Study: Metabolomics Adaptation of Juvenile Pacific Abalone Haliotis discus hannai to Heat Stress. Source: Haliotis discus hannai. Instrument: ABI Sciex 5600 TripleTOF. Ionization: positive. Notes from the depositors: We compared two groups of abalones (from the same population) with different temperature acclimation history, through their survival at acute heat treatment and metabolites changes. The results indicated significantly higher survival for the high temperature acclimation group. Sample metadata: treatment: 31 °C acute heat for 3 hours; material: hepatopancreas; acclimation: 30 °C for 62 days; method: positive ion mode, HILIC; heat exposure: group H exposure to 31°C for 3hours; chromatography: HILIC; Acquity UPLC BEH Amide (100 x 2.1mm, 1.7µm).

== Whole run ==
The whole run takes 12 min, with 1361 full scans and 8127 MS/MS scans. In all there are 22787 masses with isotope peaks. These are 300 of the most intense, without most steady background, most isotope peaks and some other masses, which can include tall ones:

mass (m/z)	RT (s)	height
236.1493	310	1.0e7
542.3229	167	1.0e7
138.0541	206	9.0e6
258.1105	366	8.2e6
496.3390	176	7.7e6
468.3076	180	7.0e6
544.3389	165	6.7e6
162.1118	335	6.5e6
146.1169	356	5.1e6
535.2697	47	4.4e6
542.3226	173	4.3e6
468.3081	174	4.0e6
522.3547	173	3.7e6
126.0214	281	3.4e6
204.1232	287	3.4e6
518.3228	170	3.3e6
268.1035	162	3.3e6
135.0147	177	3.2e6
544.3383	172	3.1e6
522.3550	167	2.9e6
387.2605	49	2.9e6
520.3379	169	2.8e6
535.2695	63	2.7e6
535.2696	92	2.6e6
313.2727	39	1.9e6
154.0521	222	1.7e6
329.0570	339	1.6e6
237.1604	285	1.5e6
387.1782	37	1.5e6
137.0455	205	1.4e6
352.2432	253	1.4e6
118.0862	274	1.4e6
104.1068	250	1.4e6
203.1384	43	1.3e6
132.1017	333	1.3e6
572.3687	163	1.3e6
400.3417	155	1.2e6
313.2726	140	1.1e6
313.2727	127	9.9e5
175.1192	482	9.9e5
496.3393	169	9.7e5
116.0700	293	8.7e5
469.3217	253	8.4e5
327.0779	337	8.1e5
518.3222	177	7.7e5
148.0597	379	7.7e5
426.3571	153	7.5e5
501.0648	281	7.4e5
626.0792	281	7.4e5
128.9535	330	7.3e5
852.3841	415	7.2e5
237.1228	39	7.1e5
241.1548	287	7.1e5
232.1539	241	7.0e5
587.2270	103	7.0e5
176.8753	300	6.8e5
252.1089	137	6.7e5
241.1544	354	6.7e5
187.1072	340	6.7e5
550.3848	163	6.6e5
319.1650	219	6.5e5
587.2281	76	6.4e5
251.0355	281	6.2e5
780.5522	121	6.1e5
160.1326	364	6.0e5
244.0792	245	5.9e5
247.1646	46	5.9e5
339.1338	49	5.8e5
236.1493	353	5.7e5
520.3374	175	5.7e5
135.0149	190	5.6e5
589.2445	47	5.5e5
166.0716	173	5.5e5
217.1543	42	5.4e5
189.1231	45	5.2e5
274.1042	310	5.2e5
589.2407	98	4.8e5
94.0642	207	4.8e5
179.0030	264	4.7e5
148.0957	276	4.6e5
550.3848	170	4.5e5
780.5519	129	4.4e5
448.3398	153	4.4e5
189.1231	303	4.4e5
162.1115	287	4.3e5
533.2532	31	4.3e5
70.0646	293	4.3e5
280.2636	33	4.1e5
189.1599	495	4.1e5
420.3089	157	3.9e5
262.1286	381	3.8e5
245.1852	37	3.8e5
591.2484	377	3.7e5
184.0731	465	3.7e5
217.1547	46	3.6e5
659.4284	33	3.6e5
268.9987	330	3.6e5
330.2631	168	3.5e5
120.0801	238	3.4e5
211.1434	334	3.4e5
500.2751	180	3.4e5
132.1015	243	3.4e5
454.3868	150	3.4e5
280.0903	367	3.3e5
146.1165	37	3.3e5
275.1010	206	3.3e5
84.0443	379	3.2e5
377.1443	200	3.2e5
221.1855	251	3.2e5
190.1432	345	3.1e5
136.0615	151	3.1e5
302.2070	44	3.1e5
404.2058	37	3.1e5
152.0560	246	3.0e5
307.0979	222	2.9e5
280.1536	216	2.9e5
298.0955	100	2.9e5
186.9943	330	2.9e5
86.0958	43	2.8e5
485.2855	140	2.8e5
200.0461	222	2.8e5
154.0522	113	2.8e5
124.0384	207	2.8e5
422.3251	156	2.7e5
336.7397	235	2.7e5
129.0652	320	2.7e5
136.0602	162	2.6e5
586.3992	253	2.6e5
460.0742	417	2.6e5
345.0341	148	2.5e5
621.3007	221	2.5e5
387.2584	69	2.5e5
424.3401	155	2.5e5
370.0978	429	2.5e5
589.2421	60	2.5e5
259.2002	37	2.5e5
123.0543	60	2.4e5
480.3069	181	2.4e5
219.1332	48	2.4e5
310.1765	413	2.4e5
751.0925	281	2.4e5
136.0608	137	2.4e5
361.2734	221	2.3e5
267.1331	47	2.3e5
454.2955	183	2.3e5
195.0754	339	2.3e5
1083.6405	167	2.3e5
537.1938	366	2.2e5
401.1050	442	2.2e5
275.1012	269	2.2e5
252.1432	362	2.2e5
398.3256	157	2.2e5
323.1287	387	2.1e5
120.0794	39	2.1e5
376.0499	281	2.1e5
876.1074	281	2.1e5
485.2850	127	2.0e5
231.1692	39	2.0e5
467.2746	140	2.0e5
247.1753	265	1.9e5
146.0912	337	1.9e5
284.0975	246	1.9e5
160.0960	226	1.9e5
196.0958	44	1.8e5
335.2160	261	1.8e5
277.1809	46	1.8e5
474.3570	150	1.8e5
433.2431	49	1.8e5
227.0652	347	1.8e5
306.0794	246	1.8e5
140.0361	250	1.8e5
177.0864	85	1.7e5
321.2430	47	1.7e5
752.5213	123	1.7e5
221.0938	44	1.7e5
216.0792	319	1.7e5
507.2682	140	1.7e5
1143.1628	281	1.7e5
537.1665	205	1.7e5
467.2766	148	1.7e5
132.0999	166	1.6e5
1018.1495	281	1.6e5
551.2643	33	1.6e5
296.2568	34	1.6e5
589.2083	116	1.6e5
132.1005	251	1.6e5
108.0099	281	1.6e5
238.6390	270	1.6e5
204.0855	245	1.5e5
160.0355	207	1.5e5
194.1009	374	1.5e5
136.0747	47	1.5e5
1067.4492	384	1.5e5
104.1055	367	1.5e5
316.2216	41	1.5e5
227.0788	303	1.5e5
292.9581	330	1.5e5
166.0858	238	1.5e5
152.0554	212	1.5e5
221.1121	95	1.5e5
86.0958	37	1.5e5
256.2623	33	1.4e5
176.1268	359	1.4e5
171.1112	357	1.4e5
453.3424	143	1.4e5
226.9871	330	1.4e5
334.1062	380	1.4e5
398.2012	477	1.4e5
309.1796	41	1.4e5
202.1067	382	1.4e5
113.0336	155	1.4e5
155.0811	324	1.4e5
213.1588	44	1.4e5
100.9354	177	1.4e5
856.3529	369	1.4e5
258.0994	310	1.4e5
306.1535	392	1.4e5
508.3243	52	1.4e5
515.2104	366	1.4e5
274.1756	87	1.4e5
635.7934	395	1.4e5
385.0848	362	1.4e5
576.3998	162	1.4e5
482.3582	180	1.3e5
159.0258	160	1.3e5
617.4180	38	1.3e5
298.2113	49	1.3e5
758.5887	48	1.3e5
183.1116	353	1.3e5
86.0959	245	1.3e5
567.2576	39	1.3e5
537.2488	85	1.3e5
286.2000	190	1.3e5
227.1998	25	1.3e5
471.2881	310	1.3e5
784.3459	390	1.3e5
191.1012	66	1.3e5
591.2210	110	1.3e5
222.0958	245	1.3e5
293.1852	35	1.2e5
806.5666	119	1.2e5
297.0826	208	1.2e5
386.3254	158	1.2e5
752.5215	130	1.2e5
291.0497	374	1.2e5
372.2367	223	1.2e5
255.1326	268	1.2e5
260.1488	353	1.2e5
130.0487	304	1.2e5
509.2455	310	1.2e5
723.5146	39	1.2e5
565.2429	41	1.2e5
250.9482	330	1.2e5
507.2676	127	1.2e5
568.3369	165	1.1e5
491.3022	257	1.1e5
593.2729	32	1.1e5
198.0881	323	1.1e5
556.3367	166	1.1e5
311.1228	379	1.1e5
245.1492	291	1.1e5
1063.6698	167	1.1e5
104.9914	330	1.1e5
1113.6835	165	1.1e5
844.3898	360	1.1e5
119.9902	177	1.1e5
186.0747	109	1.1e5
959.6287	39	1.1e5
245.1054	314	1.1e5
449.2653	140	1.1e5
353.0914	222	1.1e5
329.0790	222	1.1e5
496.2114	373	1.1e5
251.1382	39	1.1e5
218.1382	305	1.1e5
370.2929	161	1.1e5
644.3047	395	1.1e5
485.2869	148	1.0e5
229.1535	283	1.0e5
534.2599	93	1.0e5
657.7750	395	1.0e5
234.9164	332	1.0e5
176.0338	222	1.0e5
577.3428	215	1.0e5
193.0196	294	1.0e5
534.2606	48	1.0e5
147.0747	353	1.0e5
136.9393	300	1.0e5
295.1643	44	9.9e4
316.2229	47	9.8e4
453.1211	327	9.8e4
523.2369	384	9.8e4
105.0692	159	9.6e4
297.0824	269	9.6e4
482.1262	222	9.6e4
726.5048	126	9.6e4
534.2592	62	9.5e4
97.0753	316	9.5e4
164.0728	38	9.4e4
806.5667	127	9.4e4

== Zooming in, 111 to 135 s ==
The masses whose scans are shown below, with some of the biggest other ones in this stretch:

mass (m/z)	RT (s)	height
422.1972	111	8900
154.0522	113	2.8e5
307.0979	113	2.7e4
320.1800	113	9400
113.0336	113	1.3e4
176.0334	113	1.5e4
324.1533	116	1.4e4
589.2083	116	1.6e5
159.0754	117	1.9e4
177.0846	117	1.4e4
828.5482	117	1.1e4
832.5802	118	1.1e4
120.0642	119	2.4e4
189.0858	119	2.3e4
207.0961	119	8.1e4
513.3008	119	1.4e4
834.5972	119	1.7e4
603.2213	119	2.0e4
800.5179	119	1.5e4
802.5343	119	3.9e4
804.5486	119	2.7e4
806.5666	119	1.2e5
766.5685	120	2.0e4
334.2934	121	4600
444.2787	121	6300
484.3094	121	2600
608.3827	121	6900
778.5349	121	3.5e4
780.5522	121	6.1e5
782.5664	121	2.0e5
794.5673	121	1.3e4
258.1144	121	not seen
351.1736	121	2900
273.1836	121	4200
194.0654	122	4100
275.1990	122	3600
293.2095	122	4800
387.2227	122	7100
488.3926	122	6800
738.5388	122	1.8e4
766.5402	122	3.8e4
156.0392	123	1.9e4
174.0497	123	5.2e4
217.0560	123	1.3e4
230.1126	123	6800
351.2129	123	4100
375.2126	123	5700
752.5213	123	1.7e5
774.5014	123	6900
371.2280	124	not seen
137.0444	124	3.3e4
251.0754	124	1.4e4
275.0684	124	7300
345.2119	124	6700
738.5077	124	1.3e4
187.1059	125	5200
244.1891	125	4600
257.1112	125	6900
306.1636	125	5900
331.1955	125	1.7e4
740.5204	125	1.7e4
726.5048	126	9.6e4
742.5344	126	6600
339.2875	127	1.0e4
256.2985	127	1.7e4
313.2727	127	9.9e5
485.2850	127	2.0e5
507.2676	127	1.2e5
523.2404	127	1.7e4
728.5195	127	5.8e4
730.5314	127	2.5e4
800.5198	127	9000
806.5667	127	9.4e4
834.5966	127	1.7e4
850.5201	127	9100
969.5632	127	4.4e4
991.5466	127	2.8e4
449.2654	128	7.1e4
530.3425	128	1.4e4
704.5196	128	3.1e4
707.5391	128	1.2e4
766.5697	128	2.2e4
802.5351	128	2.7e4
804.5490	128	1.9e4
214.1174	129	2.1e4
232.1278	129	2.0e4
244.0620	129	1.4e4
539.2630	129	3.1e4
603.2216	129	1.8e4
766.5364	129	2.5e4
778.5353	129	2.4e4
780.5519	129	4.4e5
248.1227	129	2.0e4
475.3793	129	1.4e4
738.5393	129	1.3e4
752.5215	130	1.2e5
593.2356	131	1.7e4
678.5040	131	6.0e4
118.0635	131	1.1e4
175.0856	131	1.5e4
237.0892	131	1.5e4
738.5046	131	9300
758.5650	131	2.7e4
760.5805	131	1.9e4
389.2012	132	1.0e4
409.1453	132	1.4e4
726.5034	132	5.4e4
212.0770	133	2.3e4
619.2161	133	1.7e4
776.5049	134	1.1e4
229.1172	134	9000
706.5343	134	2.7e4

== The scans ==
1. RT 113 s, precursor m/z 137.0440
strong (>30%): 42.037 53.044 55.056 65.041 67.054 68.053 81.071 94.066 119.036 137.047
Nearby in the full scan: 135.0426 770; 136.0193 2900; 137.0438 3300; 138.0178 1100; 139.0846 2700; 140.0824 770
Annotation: Composition C5H5N4O+; not identified further. This scan alone may not settle the call. Some main peaks are unassigned, so the spectrum may be mixed.

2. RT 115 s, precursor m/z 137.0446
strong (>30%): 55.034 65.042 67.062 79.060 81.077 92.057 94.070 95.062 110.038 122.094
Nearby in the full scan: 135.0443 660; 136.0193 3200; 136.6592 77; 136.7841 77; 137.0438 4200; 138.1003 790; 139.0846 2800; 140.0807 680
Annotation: Composition C5H5N4O+; not identified further. This scan alone may not settle the call. Some main peaks are unassigned, so the spectrum may be mixed.

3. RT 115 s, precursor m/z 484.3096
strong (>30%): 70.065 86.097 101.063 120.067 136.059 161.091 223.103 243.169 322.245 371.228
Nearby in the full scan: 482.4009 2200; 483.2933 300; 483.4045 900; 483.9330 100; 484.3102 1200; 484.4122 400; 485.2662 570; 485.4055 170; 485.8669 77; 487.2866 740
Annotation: Fragments with one fitting formula: 86.097 C5H12N+, 70.065 C4H8N+. Commonly read as 86.097 (leucine or isoleucine immonium), 70.065 (proline immonium), though other structures fit.

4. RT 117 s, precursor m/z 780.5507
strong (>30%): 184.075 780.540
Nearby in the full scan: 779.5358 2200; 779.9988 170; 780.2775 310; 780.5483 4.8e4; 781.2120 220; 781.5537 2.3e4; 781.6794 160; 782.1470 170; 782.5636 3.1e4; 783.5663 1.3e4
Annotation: Probably PC 36:5, C44H78NO8P, as [M+H]+.
Peak assignments:
m/z 184.075 C5H15NO4P+

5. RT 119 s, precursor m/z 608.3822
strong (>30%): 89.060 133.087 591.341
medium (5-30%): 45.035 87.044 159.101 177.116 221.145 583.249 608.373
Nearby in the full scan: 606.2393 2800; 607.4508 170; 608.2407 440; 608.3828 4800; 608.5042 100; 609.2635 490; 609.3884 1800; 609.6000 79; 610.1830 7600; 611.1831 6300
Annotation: Ion formula probably C26H58NO14+. Likely class: Organooxygen compounds.
Peak assignments:
m/z 45.035 C2H5O+
m/z 87.044 C4H7O2+
m/z 89.060 C4H9O2+
m/z 133.087 C6H13O3+

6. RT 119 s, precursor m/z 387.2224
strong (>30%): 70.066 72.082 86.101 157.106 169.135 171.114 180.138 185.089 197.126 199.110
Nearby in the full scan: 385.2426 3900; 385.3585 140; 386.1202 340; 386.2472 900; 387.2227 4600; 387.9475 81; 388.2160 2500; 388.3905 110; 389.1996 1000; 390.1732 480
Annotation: Ion formula probably C17H31N4O6+.
Peak assignments:
m/z 70.066 C4H8N+
m/z 72.082 C4H10N+
m/z 169.135 C9H17N2O+
m/z 171.114 C8H15N2O2+
m/z 197.126 C5H17N4O4+
m/z 199.110 C9H15N2O3+

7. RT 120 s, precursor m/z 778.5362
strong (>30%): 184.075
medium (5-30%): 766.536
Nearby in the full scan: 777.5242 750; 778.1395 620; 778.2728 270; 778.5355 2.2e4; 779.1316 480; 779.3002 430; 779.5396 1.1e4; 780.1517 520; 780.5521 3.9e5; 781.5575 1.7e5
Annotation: [M+H]+ of PC 36:6, C44H76NO8P.
Peak assignments:
m/z 184.075 C5H15NO4P+

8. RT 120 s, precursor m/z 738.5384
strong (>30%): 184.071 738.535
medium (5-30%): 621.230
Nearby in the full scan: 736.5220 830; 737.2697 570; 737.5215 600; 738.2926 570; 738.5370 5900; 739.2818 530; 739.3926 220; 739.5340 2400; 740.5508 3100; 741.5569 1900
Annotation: Tentative formulas, best first: C40H78NNaO7P+ 0.19.

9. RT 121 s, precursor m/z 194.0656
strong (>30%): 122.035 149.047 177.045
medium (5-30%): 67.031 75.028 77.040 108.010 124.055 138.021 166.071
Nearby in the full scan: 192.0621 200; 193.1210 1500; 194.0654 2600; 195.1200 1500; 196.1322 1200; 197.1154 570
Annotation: Ion formula probably C7H8N5O2+.
Chance of each structure for C7H7N5O2 [M+H]+:
33% 6-(hydroxymethyl)-2-imino-1H-pteridin-4-ol, N=c1nc(O)c2nc(CO)cnc2[nH]1
4% 4-amino-6-methyl-3,8-dihydropteridine-2,7-dione, Cc1nc2c(N)[nH]c(=O)nc2[nH]c1=O
63% other
Peak assignments:
m/z 67.031 C3H3N2+
m/z 122.035 C5H4N3O+
m/z 149.047 C6H5N4O+

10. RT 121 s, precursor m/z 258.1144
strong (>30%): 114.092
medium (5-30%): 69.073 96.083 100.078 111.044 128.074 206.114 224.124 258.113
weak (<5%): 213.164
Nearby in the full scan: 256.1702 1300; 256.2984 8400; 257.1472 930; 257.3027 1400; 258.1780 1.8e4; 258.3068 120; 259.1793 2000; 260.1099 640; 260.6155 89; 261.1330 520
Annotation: Tentative formulas, best first: C12H20NO3S+ 0.54. The first would be C12H19NO3S as [M+H]+. If C12H20NO3S+: fragment formulas: 114.092 C6H12NO+, 111.044 C6H7O2+, 100.078 C5H10NO+, 96.083 C6H10N+.

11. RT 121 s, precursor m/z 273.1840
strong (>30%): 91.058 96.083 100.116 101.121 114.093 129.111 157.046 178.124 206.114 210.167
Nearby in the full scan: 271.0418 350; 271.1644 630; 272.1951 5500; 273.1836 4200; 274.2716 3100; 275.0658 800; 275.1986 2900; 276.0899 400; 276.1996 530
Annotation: Fragments with one fitting formula: 96.083 C6H10N+.

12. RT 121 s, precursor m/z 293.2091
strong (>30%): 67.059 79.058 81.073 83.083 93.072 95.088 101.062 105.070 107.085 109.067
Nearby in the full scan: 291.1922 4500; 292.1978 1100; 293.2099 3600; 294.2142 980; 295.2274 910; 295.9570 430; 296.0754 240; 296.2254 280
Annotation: Composition C18H29O3+; not identified further. Some main peaks are unassigned, so the spectrum may be mixed.

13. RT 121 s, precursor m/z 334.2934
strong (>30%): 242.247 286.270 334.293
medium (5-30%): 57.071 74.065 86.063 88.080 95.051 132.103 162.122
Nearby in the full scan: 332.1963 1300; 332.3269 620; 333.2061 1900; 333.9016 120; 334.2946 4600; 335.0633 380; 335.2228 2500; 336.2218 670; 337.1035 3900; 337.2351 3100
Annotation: Fragments with one fitting formula: 95.051 C6H7O+, 57.071 C4H9+.

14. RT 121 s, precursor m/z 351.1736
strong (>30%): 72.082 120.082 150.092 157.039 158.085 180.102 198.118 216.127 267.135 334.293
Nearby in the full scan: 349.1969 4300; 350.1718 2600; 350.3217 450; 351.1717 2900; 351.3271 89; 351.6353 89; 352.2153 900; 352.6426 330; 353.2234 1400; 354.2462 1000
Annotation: Tentative formulas, best first: C14H27N2O8+ 0.10. Fragments with one fitting formula: 120.082 C8H10N+, 72.082 C4H10N+. Commonly read as 120.082 (phenylalanine immonium), though other structures fit.

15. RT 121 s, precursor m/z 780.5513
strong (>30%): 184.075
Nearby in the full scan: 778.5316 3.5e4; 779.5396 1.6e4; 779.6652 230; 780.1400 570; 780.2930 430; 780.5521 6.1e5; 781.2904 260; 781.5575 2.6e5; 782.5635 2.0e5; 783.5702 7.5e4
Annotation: Likely formula C44H78NO8P ([M+H]+, ion C44H79NO8P+).
Peak assignments:
m/z 184.075 C5H15NO4P+

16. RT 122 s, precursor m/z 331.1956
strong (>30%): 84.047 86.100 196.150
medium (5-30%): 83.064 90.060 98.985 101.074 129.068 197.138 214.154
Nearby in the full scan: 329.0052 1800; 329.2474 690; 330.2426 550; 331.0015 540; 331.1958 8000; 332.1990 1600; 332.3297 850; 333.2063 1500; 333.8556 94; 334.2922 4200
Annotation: Ion formula probably C14H27N4O5+. The call may need more than this one scan. Some main peaks are unassigned, so the spectrum may be mixed.

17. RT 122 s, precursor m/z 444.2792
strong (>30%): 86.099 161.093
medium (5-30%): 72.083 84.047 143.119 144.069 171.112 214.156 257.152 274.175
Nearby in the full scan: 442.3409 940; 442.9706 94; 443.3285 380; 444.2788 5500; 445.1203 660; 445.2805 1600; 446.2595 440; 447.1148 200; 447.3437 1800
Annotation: Likely formula C20H37N5O6 ([M+H]+, ion C20H38N5O6+).
Peak assignments:
m/z 72.083 C4H10N+
m/z 86.099 C5H12N+
m/z 143.119 C7H15N2O+
m/z 161.093 C6H13N2O3+
m/z 214.156 C10H20N3O2+
m/z 257.152 C12H21N2O4+

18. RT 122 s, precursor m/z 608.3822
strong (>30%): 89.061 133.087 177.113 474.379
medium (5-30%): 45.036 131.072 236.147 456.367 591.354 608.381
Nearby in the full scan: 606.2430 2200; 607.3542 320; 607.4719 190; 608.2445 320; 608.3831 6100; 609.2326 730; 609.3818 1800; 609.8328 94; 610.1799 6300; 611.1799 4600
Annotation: [M+NH4]+ of C26H54O14, probably HO-PEG13-OH, OCCOCCOCCOCCOCCOCCOCCOCCOCCOCCOCCOCCOCCO. Likely class: Organooxygen compounds.
Chance of each structure for C26H54O14 [M+NH4]+:
83% HO-PEG13-OH, OCCOCCOCCOCCOCCOCCOCCOCCOCCOCCOCCOCCOCCO
17% other
Peak assignments:
m/z 89.061 C4H9O2+ (piece *CCOCCO)
m/z 131.072 C6H11O3+
m/z 133.087 C6H13O3+ (piece *CCOCCOCCO)
m/z 177.113 C8H17O4+ (piece *CCOCCOCCOCCO)
m/z 236.147 C17H18N+

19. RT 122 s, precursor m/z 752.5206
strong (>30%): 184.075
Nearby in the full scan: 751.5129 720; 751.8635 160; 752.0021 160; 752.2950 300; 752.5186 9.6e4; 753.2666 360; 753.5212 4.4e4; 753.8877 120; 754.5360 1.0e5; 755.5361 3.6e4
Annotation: Likely formula C42H74NO8P ([M+H]+, ion C42H75NO8P+).
Peak assignments:
m/z 184.075 C5H15NO4P+

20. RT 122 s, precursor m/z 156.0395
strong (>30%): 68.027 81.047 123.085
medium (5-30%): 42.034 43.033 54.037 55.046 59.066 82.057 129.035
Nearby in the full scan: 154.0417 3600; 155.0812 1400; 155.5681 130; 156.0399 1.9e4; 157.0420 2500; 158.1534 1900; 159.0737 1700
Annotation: Fragments with one fitting formula: 42.034 C2H4N+.

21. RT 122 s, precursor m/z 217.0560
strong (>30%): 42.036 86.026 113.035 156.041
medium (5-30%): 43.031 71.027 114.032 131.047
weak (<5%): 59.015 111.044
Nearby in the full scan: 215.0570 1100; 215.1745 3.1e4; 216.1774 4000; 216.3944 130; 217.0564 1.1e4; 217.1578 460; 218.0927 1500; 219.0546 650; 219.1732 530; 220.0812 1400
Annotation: Fragments with one fitting formula: 113.035 C4H5N2O2+.

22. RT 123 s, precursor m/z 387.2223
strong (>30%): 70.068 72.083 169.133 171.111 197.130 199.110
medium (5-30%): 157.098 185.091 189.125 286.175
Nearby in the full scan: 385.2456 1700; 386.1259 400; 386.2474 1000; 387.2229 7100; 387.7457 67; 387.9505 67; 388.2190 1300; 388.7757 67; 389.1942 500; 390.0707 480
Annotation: Ion formula probably C17H31N4O6+.
Chance of each structure for C17H30N4O6 [M+H]+:
5% CC(NC(=O)C(NC(=O)C1CCCN1C(=O)C(N)C(C)O)C(C)C)C(=O)O (in silico)
5% CC(NC(=O)C(NC(=O)C1CCCN1C(=O)C(N)C(C)C)C(C)O)C(=O)O (in silico)
90% other
Peak assignments:
m/z 72.083 C4H10N+
m/z 157.098 C7H13N2O2+
m/z 189.125 C8H17N2O3+
m/z 197.130 C10H17N2O2+
m/z 199.110 C9H15N2O3+

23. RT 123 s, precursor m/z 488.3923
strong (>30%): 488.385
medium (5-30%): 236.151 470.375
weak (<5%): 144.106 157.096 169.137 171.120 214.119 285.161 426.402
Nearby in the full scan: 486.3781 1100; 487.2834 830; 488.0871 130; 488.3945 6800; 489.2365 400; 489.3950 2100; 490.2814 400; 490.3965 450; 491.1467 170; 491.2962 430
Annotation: Fragments with one fitting formula: 169.137 C9H17N2O+.

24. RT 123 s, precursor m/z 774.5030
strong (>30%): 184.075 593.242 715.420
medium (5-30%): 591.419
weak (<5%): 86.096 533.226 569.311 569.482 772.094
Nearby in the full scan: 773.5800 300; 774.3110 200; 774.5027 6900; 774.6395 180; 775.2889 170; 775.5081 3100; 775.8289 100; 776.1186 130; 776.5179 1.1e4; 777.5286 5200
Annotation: Appears at about the same time as scan 19, and the two masses fit one molecule, C42H74NO8P, as [M+H]+ there and [M+Na]+ here. The ion is then C42H74NNaO8P+.

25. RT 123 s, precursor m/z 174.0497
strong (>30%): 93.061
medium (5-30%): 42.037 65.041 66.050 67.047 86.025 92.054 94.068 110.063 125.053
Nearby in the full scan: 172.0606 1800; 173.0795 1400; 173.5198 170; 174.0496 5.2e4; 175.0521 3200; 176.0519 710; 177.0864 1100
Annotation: Unassigned.

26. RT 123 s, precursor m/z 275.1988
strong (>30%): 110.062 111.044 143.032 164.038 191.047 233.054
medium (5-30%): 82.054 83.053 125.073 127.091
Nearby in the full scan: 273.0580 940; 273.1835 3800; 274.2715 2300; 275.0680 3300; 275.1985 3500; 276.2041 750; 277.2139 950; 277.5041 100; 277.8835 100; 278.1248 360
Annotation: Composition C18H27O2+; not identified further. This ion alone may not settle the call. Some main peaks are unassigned, so the spectrum may be mixed.

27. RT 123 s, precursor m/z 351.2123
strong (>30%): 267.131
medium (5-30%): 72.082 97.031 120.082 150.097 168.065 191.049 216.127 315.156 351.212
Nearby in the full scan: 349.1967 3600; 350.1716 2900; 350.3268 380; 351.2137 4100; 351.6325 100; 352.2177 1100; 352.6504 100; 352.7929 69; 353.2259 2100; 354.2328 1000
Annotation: Fragments with one fitting formula: 120.082 C8H10N+, 72.082 C4H10N+.

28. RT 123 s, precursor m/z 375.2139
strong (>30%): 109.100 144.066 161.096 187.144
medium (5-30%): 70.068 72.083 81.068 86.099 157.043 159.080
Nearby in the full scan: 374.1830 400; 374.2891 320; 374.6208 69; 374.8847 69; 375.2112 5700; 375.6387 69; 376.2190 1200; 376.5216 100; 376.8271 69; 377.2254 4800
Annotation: Fragments with one fitting formula: 86.099 C5H12N+, 72.083 C4H10N+. Commonly read as 86.099 (leucine or isoleucine immonium), though other structures fit.

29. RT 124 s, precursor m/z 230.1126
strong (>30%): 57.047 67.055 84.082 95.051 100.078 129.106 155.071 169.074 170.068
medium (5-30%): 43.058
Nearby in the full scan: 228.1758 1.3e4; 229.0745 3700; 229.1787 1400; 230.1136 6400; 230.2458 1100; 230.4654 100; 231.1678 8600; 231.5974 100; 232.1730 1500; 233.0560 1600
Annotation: Fragments with one fitting formula: 100.078 C5H10NO+, 84.082 C5H10N+, 67.055 C5H7+, 57.047 C2H5N2+. Commonly read as 84.082 (lysine or pipecolate immonium), though other structures fit.

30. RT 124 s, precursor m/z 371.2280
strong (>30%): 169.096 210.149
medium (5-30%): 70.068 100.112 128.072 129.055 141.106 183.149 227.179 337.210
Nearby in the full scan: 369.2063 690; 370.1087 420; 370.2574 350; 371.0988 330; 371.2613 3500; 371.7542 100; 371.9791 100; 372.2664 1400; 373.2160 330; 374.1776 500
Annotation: Ion formula probably C17H31N4O5+. The call may need more than this one scan.
Peak assignments:
m/z 100.112 C6H14N+
m/z 128.072 C6H10NO2+
m/z 129.055 C6H9O3+
m/z 183.149 C10H19N2O+
m/z 227.179 C12H23N2O2+

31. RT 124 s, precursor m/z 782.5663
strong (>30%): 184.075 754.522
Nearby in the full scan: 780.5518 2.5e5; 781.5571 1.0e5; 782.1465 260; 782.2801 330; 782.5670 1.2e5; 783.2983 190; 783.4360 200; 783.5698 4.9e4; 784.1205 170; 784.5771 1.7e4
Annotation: Probably PC 36:4, C44H80NO8P, as [M+H]+.
Peak assignments:
m/z 184.075 C5H15NO4P+

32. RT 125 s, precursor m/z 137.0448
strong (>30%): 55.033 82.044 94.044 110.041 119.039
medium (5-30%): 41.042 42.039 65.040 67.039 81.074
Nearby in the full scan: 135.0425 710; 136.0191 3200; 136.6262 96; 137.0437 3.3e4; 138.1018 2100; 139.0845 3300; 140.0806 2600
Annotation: Fragments with one fitting formula: 65.040 C5H5+.

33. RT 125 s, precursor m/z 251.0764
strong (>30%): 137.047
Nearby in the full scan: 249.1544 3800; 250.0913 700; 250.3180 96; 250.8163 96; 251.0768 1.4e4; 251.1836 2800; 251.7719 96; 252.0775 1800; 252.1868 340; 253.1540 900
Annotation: Likely formula C10H10N4O4 ([M+H]+, ion C10H11N4O4+).
Chance of each structure for C10H10N4O4 [M+H]+:
7% O=c1[nH]cnc2c1ncn2C1OC(CO)=CC1O
4% O=c1[nH]cnc2c1ncn2C1C=C(O)C(CO)O1 (in silico)
89% other
Peak assignments:
m/z 137.047 C5H5N4O+

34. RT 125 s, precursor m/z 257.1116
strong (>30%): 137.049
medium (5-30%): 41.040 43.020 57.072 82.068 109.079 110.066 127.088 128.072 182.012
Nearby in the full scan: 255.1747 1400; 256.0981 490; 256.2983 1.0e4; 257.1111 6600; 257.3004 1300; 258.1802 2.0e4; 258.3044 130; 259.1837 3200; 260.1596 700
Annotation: Tentative formulas, best first: C11H17N2O5+ 0.17. Fragments with one fitting formula: 41.040 C3H5+.

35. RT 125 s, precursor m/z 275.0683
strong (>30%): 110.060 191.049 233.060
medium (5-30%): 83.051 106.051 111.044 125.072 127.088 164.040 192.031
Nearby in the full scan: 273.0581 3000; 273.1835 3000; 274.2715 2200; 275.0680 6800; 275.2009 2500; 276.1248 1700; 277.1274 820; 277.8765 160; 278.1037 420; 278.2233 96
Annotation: Tentative formulas, best first: C10H15N2O5S+ 0.24. Precursor loses C2H2O to 233.060. Fragments with one fitting formula: 106.051 C3H8NO3+, 83.051 C5H7O+.

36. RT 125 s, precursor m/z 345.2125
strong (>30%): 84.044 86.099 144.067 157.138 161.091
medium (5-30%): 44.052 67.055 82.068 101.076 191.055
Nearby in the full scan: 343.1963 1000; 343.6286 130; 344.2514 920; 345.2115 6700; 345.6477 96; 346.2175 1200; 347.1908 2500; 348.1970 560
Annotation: Likely formula C15H28N4O5 ([M+H]+, ion C15H29N4O5+).
Peak assignments:
m/z 67.055 C5H7+
m/z 84.044 C4H6NO+
m/z 86.099 C5H12N+
m/z 144.067 C6H10NO3+

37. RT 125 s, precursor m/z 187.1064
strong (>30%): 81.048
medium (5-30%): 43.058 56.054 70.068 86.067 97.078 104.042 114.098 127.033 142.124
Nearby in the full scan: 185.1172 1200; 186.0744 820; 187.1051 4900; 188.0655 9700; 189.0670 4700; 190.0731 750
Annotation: Ion formula probably C8H15N2O3+. The call may need more than this one scan. Some main peaks are unassigned, so the spectrum may be mixed.

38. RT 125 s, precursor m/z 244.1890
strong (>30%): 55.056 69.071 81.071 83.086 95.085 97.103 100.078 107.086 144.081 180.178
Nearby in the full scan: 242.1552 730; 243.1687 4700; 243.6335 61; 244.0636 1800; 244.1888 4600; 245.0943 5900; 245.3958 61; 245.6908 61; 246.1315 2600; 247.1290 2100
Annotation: Composition C13H26NO3+; not identified further.
Peak assignments:
m/z 55.056 C4H7+
m/z 69.071 C5H9+
m/z 81.071 C6H9+
m/z 83.086 C6H11+
m/z 95.085 C7H11+
m/z 97.103 C7H13+
m/z 100.078 C5H10NO+
m/z 107.086 C8H11+
m/z 180.178 C12H22N+

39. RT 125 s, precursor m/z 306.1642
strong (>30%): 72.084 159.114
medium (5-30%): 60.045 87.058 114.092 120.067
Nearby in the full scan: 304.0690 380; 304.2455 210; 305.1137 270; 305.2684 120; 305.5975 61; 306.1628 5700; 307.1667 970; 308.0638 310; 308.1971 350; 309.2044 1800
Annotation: Likely formula C12H23N3O6 ([M+H]+, ion C12H24N3O6+). Likely class: Carboxylic acids and derivatives.
Chance of each structure for C12H23N3O6 [M+H]+:
25% Ser-Val-Thr, CC(C)C(NC(=O)C(N)CO)C(=O)NC(C(=O)O)C(C)O
75% other
Peak assignments:
m/z 60.045 C2H6NO+
m/z 114.092 C6H12NO+
m/z 120.067 C4H10NO3+
m/z 159.114 C7H15N2O2+

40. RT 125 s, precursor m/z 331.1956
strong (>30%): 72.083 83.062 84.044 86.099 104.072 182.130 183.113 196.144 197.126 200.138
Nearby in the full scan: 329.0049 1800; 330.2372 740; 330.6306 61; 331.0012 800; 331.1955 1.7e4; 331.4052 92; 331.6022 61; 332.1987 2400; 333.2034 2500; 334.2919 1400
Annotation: Ion formula probably C14H27N4O5+. The call may need more than this one scan.
Chance of each structure for C14H26N4O5 [M+H]+:
38% Asn-Val-Val, CC(C)C(NC(=O)C(NC(=O)C(N)CC(N)=O)C(C)C)C(=O)O
62% other
Peak assignments:
m/z 72.083 C4H10N+
m/z 83.062 C4H7N2+
m/z 84.044 C4H6NO+
m/z 86.099 C5H12N+
m/z 104.072 C4H10NO2+
m/z 182.130 C9H16N3O+
m/z 183.113 C9H15N2O2+
m/z 196.144 C10H18N3O+
m/z 197.126 C5H17N4O4+

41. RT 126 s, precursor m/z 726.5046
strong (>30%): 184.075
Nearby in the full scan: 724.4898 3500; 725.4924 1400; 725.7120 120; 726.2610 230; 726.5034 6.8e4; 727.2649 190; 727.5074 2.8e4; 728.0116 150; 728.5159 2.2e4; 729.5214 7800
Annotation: Ion formula probably C38H74NNaO8P+. This ion alone may not settle the call.

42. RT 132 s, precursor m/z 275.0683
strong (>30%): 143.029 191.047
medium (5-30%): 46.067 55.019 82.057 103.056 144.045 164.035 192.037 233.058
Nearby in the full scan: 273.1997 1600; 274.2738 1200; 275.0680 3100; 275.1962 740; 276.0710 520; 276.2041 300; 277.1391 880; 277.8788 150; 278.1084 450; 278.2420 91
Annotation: Precursor loses C5H8O4 to 143.029. Fragments with one fitting formula: 55.019 C3H3O+, 46.067 C2H8N+.

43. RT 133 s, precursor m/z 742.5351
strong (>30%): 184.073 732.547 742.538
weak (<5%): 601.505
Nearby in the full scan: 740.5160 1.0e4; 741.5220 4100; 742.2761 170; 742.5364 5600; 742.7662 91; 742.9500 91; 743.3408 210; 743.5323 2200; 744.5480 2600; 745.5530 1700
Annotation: Composition C41H77NO8P+; not identified further.

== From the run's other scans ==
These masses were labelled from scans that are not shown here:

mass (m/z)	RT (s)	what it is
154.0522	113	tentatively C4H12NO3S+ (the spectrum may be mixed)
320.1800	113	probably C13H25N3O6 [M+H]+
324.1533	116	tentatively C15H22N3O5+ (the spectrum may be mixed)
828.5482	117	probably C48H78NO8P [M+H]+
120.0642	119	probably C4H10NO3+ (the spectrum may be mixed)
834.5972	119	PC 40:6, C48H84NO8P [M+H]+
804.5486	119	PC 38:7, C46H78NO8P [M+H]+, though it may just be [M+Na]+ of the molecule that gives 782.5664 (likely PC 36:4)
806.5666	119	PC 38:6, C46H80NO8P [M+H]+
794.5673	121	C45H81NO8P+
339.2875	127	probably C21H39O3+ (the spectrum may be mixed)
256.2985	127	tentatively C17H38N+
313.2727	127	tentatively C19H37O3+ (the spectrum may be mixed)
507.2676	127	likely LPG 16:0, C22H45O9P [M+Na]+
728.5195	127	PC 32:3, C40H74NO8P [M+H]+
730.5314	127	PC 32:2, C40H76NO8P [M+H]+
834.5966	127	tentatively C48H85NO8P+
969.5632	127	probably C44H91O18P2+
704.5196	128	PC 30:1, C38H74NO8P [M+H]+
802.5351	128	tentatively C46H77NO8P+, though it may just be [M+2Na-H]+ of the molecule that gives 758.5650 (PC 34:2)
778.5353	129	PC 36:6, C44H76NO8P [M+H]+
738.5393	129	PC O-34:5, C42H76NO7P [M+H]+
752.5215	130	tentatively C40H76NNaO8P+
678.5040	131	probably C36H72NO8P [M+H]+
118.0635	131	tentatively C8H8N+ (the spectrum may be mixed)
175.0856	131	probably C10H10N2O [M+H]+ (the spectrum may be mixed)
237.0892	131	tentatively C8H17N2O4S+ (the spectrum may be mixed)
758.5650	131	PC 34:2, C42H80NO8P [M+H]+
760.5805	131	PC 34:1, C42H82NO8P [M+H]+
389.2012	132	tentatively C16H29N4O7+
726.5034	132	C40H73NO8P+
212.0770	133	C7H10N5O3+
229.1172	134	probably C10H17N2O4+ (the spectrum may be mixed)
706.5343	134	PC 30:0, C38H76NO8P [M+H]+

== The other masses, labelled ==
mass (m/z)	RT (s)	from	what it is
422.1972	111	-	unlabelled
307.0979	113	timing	probably [2M+H]+ of the molecule that gives 154.0522 (tentatively C4H11NO3S)
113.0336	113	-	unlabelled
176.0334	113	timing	probably [M+Na]+ of the molecule that gives 154.0522 (tentatively C4H11NO3S)
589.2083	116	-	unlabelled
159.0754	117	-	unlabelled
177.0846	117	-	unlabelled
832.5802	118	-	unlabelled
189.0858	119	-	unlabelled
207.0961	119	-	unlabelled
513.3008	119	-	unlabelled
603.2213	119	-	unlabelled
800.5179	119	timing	probably [M+Na]+ of the molecule that gives 778.5349 (PC 36:6)
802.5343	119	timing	probably [M+Na]+ of the molecule that gives 780.5522 (likely PC 36:5)
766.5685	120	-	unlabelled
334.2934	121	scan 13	unlabelled
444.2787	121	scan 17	probably C20H37N5O6 [M+H]+
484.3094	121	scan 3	unlabelled
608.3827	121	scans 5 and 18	likely HO-PEG13-OH, C26H54O14 [M+NH4]+, usually a lab contaminant
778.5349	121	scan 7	PC 36:6, C44H76NO8P [M+H]+
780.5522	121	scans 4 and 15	likely PC 36:5, C44H78NO8P [M+H]+
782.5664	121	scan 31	likely PC 36:4, C44H80NO8P [M+H]+
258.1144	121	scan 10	unlabelled
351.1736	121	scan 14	unlabelled
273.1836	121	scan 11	unlabelled
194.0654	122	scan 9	tentatively C7H8N5O2+
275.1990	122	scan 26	probably C18H27O2+ (the spectrum may be mixed)
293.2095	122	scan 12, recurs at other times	probably C18H29O3+ (the spectrum may be mixed) (perhaps background, or a peak's tail)
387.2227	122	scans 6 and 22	tentatively C17H31N4O6+
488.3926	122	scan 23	unlabelled
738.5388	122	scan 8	unlabelled
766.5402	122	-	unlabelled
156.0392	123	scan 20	unlabelled
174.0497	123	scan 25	unlabelled
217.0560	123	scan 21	unlabelled
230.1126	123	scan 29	unlabelled
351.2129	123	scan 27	unlabelled
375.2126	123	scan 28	unlabelled
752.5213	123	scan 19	probably C42H74NO8P [M+H]+
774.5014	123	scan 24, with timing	probably [M+Na]+ of the molecule that gives 752.5213 (C42H74NO8P)
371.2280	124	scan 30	tentatively C17H31N4O5+ (not in the survey scan, so doubtful)
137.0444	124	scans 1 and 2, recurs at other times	probably C5H5N4O+ (the spectrum may be mixed) (perhaps background, or a peak's tail)
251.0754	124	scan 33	probably C10H10N4O4 [M+H]+
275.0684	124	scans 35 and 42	unlabelled
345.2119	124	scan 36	probably C15H28N4O5 [M+H]+
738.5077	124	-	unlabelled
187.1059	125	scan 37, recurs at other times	tentatively C8H15N2O3+ (the spectrum may be mixed) (perhaps background, or a peak's tail)
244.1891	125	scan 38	C13H26NO3+
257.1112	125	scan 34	unlabelled
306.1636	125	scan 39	probably C12H23N3O6 [M+H]+
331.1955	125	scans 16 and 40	tentatively C14H27N4O5+ (the spectrum may be mixed)
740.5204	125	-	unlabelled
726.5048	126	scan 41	tentatively C38H74NNaO8P+
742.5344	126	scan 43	C41H77NO8P+
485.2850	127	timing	probably [M+H]+ of the molecule that gives 507.2676 (likely LPG 16:0)
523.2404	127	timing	probably [M+K]+ of the molecule that gives 507.2676 (likely LPG 16:0)
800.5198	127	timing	probably [M+Na]+ of the molecule that gives 778.5353 (PC 36:6)
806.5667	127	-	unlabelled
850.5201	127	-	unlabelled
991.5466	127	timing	probably [2M+Na]+ of the molecule that gives 507.2676 (likely LPG 16:0)
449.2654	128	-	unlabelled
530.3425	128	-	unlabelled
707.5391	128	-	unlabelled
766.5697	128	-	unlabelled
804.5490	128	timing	probably [M+2Na-H]+ of the molecule that gives 760.5805 (PC 34:1)
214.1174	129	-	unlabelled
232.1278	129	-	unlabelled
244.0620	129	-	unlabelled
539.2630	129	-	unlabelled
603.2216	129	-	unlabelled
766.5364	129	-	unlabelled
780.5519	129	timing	probably [M+Na]+ of the molecule that gives 758.5650 (PC 34:2)
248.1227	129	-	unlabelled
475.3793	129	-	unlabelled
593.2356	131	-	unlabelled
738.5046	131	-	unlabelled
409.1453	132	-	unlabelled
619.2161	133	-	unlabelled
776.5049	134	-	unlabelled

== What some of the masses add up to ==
- At 113 s, 3 masses probably come from one molecule, C4H11NO3S: 154.0522 [M+H]+, 176.0334 [M+Na]+ and 307.0979 [2M+H]+.
- At 121 s, 2 masses probably come from one molecule, likely PC 36:5 (C44H78NO8P): 780.5522 [M+H]+ and 802.5343 [M+Na]+.
- At 121 s, 2 masses probably come from one molecule, PC 36:6 (C44H76NO8P): 778.5349 [M+H]+ and 800.5179 [M+Na]+.
- At 123 s, 2 masses probably come from one molecule, C42H74NO8P: 752.5213 [M+H]+ and 774.5014 [M+Na]+.
- At 127 s, 4 masses probably come from one molecule, likely LPG 16:0 (C22H45O9P): 507.2676 [M+Na]+, 485.2850 [M+H]+, 523.2404 [M+K]+ and 991.5466 [2M+Na]+.
- At 129 s, 2 masses probably come from one molecule, PC 36:6 (C44H76NO8P): 778.5353 [M+H]+ and 800.5198 [M+Na]+.
- At 131 s, 2 masses probably come from one molecule, PC 34:2 (C42H80NO8P): 758.5650 [M+H]+ and 780.5519 [M+Na]+.
- At 131 s, 2 masses probably come from one molecule, PC 34:1 (C42H82NO8P): 760.5805 [M+H]+ and 804.5490 [M+2Na-H]+.